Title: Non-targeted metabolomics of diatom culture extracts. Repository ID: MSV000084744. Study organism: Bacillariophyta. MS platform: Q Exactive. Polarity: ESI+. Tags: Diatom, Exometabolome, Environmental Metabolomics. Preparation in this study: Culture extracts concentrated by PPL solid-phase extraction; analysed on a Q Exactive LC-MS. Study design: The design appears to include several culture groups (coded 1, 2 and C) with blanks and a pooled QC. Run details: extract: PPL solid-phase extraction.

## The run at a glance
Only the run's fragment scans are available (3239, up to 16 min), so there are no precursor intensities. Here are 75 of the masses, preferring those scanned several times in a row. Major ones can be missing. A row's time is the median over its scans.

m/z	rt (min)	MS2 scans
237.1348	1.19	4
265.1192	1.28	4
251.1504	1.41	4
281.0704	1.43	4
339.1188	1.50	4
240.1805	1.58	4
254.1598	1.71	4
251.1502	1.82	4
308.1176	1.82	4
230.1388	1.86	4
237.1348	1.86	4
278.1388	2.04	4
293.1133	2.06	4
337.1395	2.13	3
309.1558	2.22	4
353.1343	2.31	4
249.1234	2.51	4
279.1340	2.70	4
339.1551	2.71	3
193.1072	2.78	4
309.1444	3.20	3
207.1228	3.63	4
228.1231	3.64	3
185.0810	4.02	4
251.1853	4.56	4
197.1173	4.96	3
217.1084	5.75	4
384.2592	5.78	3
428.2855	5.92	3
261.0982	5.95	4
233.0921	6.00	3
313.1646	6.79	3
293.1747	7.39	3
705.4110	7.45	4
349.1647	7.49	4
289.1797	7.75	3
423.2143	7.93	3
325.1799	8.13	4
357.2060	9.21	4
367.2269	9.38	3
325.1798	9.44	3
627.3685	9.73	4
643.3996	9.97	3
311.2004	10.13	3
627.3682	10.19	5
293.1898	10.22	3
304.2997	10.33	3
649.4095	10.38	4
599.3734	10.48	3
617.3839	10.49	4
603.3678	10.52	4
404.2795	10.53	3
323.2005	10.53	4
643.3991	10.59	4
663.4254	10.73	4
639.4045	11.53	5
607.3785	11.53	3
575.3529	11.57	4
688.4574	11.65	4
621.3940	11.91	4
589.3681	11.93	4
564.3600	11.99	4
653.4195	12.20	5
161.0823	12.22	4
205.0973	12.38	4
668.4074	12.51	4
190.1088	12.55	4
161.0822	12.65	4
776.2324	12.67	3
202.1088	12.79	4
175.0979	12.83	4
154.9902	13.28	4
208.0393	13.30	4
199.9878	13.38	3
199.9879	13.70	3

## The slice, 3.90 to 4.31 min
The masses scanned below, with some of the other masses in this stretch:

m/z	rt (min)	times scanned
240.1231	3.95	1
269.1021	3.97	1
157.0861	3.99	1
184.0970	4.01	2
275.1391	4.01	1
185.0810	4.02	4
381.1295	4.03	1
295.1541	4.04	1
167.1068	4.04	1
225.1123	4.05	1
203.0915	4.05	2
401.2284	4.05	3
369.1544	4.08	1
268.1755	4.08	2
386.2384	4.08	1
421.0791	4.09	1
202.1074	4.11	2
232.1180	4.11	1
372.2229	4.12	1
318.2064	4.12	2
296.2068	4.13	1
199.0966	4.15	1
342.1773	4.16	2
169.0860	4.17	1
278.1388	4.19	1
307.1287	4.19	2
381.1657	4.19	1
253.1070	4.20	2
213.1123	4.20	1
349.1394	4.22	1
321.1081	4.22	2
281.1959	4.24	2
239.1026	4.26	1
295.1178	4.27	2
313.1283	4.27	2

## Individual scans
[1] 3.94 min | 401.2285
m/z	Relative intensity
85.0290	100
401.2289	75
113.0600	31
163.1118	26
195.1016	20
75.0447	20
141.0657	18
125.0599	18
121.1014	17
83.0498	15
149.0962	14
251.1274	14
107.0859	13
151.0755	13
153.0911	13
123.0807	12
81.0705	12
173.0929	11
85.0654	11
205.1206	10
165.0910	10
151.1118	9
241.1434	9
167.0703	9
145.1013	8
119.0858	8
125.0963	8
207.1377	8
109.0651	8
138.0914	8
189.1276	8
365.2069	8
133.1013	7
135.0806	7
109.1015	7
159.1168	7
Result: Small ions: 167.0703 C9H11O3+, 165.0910 C10H13O2+, 163.1118 C11H15O+, 159.1168 C12H15+, 153.0911 C9H13O2+, 151.1118 C10H15O+, 151.0755 C9H11O2+, 141.0657 C6H9N2O2+, 138.0914 C8H12NO+, 125.0963 C8H13O+, 125.0599 C7H9O2+, 119.0858 C9H11+, 113.0600 C6H9O2+, 109.1015 C8H13+, 109.0651 C7H9O+, 107.0859 C8H11+.

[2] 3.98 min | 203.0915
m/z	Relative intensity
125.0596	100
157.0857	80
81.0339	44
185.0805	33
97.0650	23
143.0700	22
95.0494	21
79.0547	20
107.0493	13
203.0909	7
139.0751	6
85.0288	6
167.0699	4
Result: Ion formula C9H15O5+; adduct and structure open.
Peak assignments:
  79.0547 = C6H7+ (C3H8O5 lost)
  81.0339 = C5H5O+ (C4H10O4 lost)
  85.0288 = C4H5O2+ (C5H10O3 lost)
  95.0494 = C6H7O+ (C3H8O4 lost)
  97.0650 = C6H9O+ (C3H6O4 lost)
  107.0493 = C7H7O+
  125.0596 = C7H9O2+ (C2H6O3 lost)
  139.0751 = C8H11O2+ (CH2O2 + H2O lost)
  143.0700 = C7H11O3+ (C2H4O2 lost)
  157.0857 = C8H13O3+ (CH2O2 lost)
  167.0699 = C9H11O3+ (2 H2O lost)
  185.0805 = C9H13O4+ (H2O lost)
  203.0909 = precursor

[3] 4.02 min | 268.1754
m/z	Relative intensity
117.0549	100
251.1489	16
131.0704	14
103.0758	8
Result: Likely formula C11H22O6 ([M+NH4]+, ion C11H26NO6+). Likely class: Carboxylic acids and derivatives.
Peak assignments:
  103.0758 = C5H11O2+ (C6H15NO4 lost)
  117.0549 = C5H9O3+
  131.0704 = C6H11O3+
  251.1489 = C11H23O6+ (NH3 lost)

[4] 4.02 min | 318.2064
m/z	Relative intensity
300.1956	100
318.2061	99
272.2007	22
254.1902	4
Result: Ion formula C19H28NO3+; adduct and structure open.
Peak assignments:
  254.1902 = C18H24N+ (CH2O2 + H2O lost)
  272.2007 = C18H26NO+ (CH2O2 lost)
  300.1956 = C19H26NO2+ (H2O lost)
  318.2061 = precursor

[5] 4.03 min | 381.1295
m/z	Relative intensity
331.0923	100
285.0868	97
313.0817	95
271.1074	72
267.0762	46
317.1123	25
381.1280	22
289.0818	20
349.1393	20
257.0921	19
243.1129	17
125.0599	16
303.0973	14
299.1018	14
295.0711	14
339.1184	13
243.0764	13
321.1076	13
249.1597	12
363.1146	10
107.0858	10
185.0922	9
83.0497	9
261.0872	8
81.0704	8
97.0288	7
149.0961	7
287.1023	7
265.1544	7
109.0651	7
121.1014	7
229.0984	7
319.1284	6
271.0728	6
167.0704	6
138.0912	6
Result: Likely formula C17H20N2O8 ([M+H]+, ion C17H21N2O8+).
Peak assignments:
  81.0704 = C6H9+
  83.0497 = C5H7O+
  97.0288 = C5H5O2+
  107.0858 = C8H11+
  109.0651 = C7H9O+
  125.0599 = C7H9O2+
  138.0912 = C8H12NO+
  167.0704 = C9H11O3+
  185.0922 = C8H13N2O3+ (C9H8O5 lost)
  243.0764 = C13H11N2O3+ (C4H10O5 lost)
  243.1129 = C14H15N2O2+ (C3H6O6 lost)
  249.1597 = C14H21N2O2+ (C3O6 lost)
  257.0921 = C14H13N2O3+ (C3H8O5 lost)
  261.0872 = C13H13N2O4+ (C4H8O4 lost)
  265.1544 = C14H21N2O3+ (C3O5 lost)
  267.0762 = C15H11N2O3+
  271.1074 = C15H15N2O3+ (C2H6O5 lost)
  285.0868 = C15H13N2O4+
  287.1023 = C15H15N2O4+ (C2H6O4 lost)
  289.0818 = C14H13N2O5+ (C3H8O3 lost)
  295.0711 = C16H11N2O4+
  299.1018 = C16H15N2O4+
  303.0973 = C15H15N2O5+ (C2H6O3 lost)
  313.0817 = C16H13N2O5+
  317.1123 = C16H17N2O5+ (CH2O2 + H2O lost)
  319.1284 = C16H19N2O5+ (CH2O3 lost)
  321.1076 = C15H17N2O6+ (C2H4O2 lost)
  331.0923 = C16H15N2O6+
  339.1184 = C15H19N2O7+ (C2H2O lost)
  381.1280 = precursor

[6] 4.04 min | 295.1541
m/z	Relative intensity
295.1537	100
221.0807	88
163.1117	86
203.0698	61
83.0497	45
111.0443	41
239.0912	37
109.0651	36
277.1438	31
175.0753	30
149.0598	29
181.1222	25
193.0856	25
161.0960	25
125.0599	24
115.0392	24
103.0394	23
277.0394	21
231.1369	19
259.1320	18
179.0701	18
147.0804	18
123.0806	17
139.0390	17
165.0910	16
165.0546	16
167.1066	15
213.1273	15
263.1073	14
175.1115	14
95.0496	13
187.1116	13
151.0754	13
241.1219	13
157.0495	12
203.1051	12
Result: Likely formula C16H22O5 ([M+H]+, ion C16H23O5+).
Peak assignments:
  83.0497 = C5H7O+
  95.0496 = C6H7O+
  103.0394 = C4H7O3+ (C12H16O2 lost)
  109.0651 = C7H9O+ (C9H14O4 lost)
  111.0443 = C6H7O2+ (C10H16O3 lost)
  115.0392 = C5H7O3+ (C11H16O2 lost)
  125.0599 = C7H9O2+ (C9H14O3 lost)
  139.0390 = C7H7O3+ (C9H16O2 lost)
  147.0804 = C10H11O+ (C6H12O4 lost)
  149.0598 = C9H9O2+ (C7H14O3 lost)
  151.0754 = C9H11O2+ (C7H12O3 lost)
  157.0495 = C7H9O4+ (C9H14O lost)
  161.0960 = C11H13O+ (C5H10O4 lost)
  163.1117 = C11H15O+ (C5H8O4 lost)
  165.0546 = C9H9O3+ (C7H14O2 lost)
  165.0910 = C10H13O2+ (C6H10O3 lost)
  167.1066 = C10H15O2+ (C6H8O3 lost)
  175.0753 = C11H11O2+ (C5H12O3 lost)
  175.1115 = C12H15O+ (C4H8O4 lost)
  179.0701 = C10H11O3+ (C6H12O2 lost)
  181.1222 = C11H17O2+ (C5H6O3 lost)
  187.1116 = C13H15O+ (C3H8O4 lost)
  193.0856 = C11H13O3+ (C5H10O2 lost)
  213.1273 = C15H17O+
  221.0807 = C12H13O4+ (C4H10O lost)
  239.0912 = C12H15O5+ (C4H8 lost)
  241.1219 = C16H17O2+ (3 H2O lost)
  259.1320 = C16H19O3+ (2 H2O lost)
  277.1438 = C16H21O4+ (H2O lost)
  295.1537 = precursor

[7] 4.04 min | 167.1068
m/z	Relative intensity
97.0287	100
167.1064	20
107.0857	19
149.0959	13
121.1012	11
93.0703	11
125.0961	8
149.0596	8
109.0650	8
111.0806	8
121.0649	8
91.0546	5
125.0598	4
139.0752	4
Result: Ion formula C10H15O2+; adduct and structure open.
Peak assignments:
  91.0546 = C7H7+ (C3H8O2 lost)
  93.0703 = C7H9+ (C3H6O2 lost)
  97.0287 = C5H5O2+ (C5H10 lost)
  107.0857 = C8H11+ (C2H4O2 lost)
  109.0650 = C7H9O+ (C3H6O lost)
  111.0806 = C7H11O+ (C3H4O lost)
  121.0649 = C8H9O+ (C2H6O lost)
  125.0598 = C7H9O2+ (C3H6 lost)
  125.0961 = C8H13O+ (C2H2O lost)
  139.0752 = C8H11O2+ (C2H4 lost)
  167.1064 = precursor

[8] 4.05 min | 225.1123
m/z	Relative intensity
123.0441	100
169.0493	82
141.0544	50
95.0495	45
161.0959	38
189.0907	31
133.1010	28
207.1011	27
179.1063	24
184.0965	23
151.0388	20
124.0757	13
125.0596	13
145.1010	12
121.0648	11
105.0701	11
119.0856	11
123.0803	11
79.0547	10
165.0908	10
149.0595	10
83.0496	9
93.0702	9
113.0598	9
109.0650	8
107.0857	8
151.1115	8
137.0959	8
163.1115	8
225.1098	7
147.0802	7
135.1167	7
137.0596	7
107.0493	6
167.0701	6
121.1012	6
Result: Ion formula C12H17O4+; adduct and structure open.
Peak assignments:
  79.0547 = C6H7+ (C6H10O4 lost)
  83.0496 = C5H7O+ (C7H10O3 lost)
  93.0702 = C7H9+ (C5H8O4 lost)
  95.0495 = C6H7O+ (C6H10O3 lost)
  105.0701 = C8H9+ (C4H8O4 lost)
  107.0493 = C7H7O+ (C5H10O3 lost)
  107.0857 = C8H11+ (C4H6O4 lost)
  109.0650 = C7H9O+ (C5H8O3 lost)
  113.0598 = C6H9O2+ (C6H8O2 lost)
  119.0856 = C9H11+ (C3H6O4 lost)
  121.0648 = C8H9O+ (C4H8O3 lost)
  123.0441 = C7H7O2+ (C5H10O2 lost)
  125.0596 = C7H9O2+ (C5H8O2 lost)
  135.1167 = C10H15+ (C2H2O4 lost)
  137.0596 = C8H9O2+ (C4H8O2 lost)
  137.0959 = C9H13O+ (C3H4O3 lost)
  141.0544 = C7H9O3+ (C5H8O lost)
  147.0802 = C10H11O+ (C2H6O3 lost)
  149.0595 = C9H9O2+ (C3H8O2 lost)
  151.0388 = C8H7O3+ (C4H10O lost)
  151.1115 = C10H15O+ (C2H2O3 lost)
  161.0959 = C11H13O+ (CH2O2 + H2O lost)
  163.1115 = C11H15O+ (CH2O3 lost)
  165.0908 = C10H13O2+ (C2H4O2 lost)
  167.0701 = C9H11O3+ (C3H6O lost)
  169.0493 = C8H9O4+ (C4H8 lost)
  179.1063 = C11H15O2+ (CH2O2 lost)
  189.0907 = C12H13O2+ (2 H2O lost)
  207.1011 = C12H15O3+ (H2O lost)
  225.1098 = precursor

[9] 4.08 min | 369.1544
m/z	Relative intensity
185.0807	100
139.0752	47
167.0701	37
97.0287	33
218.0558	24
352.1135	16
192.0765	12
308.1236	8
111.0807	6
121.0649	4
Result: Ion formula probably C18H25O8+.
Peak assignments:
  97.0287 = C5H5O2+
  111.0807 = C7H11O+
  121.0649 = C8H9O+
  139.0752 = C8H11O2+
  167.0701 = C9H11O3+
  185.0807 = C9H13O4+ (C9H12O4 lost)

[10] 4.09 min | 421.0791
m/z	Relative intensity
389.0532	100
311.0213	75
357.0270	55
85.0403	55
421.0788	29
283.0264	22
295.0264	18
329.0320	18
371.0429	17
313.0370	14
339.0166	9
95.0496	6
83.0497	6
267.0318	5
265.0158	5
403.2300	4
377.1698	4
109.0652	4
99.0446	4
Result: Neutral losses: CH4O to 389.0532. Small ions: 95.0496 C6H7O+. Tentative formulas, best first: C18H18N2O8P+, score 0.13.

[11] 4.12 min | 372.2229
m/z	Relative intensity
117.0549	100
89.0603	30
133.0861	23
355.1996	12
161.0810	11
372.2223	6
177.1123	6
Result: [M+NH4]+ of C15H30O9, probably COC(=O)COCCOCCOCCOCCOCCOCCO. Likely class: Carboxylic acids and derivatives.
Peak assignments:
  89.0603 = C4H9O2+ (piece *CCOCCO)
  117.0549 = C5H9O3+
  161.0810 = C7H13O4+
  177.1123 = C8H17O4+ (piece *CCOCCOCCOCCO)
  372.2223 = precursor
Structure candidates for C15H30O9 [M+NH4]+, most likely first:
  72% COC(=O)COCCOCCOCCOCCOCCOCCO
  5% O=C(O)CCOCCOCCOCCOCCOCCOCCO
  23% other

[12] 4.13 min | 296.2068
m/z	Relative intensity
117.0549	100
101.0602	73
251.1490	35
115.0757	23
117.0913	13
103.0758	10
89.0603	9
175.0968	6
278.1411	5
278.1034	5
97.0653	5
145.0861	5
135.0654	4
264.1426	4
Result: Likely formula C13H26O6 ([M+NH4]+, ion C13H30NO6+).
Peak assignments:
  89.0603 = C4H9O2+
  97.0653 = C6H9O+
  101.0602 = C5H9O2+
  103.0758 = C5H11O2+ (C8H19NO4 lost)
  115.0757 = C6H11O2+
  117.0549 = C5H9O3+
  117.0913 = C6H13O2+ (C7H17NO4 lost)
  251.1490 = C11H23O6+ (C2H7N lost)

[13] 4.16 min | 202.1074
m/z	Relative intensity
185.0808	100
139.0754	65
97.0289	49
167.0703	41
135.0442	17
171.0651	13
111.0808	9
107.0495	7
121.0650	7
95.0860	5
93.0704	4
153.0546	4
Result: Ion formula C9H16NO4+; adduct and structure open.
Peak assignments:
  93.0704 = C7H9+ (C2H7NO4 lost)
  95.0860 = C7H11+ (C2H5NO4 lost)
  97.0289 = C5H5O2+ (C4H11NO2 lost)
  107.0495 = C7H7O+
  111.0808 = C7H11O+ (C2H5NO3 lost)
  121.0650 = C8H9O+
  135.0442 = C8H7O2+
  139.0754 = C8H11O2+ (CH5NO2 lost)
  153.0546 = C8H9O3+
  167.0703 = C9H11O3+ (H2O + NH3 lost)
  171.0651 = C8H11O4+ (CH5N lost)
  185.0808 = C9H13O4+ (NH3 lost)

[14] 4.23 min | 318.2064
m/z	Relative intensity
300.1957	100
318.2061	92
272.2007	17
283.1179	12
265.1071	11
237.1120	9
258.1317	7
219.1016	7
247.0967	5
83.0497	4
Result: Ion formula C19H28NO3+; adduct and structure open.
Peak assignments:
  83.0497 = C5H7O+
  219.1016 = C13H15O3+ (C6H13N lost)
  272.2007 = C18H26NO+ (CH2O2 lost)
  300.1957 = C19H26NO2+ (H2O lost)
  318.2061 = precursor

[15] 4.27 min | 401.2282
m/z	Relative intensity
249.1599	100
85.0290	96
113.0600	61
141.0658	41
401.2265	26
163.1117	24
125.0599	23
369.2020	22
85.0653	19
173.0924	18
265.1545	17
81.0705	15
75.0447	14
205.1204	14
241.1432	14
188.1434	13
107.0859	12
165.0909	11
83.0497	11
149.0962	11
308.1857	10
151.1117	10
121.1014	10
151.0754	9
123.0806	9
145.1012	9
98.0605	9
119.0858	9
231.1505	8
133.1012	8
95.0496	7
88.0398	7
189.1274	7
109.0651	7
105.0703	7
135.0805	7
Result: Neutral losses: CH4O to 369.2020. Small ions: 173.0924 C7H13N2O3+, 163.1117 C11H15O+, 151.1117 C10H15O+, 151.0754 C9H11O2+, 141.0658 C6H9N2O2+, 125.0599 C7H9O2+, 119.0858 C9H11+, 113.0600 C6H9O2+, 109.0651 C7H9O+, 107.0859 C8H11+, 105.0703 C8H9+, 98.0605 C5H8NO+, 95.0496 C6H7O+.

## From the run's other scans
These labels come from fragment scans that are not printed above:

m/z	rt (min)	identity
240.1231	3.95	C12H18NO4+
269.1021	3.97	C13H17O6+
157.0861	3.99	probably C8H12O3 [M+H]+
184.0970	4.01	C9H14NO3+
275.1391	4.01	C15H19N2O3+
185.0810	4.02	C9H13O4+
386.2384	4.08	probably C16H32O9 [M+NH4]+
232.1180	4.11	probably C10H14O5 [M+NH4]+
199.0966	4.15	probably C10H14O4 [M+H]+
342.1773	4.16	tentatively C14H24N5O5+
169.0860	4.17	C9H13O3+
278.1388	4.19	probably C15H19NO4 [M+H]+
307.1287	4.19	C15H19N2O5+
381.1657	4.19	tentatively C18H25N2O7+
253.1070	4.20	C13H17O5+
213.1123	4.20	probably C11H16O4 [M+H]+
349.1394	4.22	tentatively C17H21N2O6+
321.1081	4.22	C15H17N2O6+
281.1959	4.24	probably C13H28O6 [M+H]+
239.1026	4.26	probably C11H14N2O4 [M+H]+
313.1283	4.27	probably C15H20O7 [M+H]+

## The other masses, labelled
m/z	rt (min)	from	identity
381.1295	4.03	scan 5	probably C17H20N2O8 [M+H]+
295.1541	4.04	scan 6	probably C16H22O5 [M+H]+
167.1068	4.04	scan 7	C10H15O2+
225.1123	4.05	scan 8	C12H17O4+
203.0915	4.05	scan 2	C9H15O5+
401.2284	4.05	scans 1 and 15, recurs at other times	not assigned (perhaps background, or a peak's tail)
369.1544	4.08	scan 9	tentatively C18H25O8+
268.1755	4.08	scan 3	probably C11H22O6 [M+NH4]+
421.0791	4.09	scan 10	not assigned
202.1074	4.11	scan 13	C9H16NO4+
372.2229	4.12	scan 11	likely COC(=O)COCCOCCOCCOCCOCCOCCO, C15H30O9 [M+NH4]+, usually a lab contaminant
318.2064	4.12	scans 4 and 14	C19H28NO3+
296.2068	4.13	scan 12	probably C13H26O6 [M+NH4]+
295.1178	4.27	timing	probably [M+H-H2O]+ of the molecule that gives 313.1283 (C15H20O7)

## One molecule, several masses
- At 4.27 min, 2 masses probably come from one molecule, C15H20O7: 313.1283 [M+H]+ and 295.1178 [M+H-H2O]+.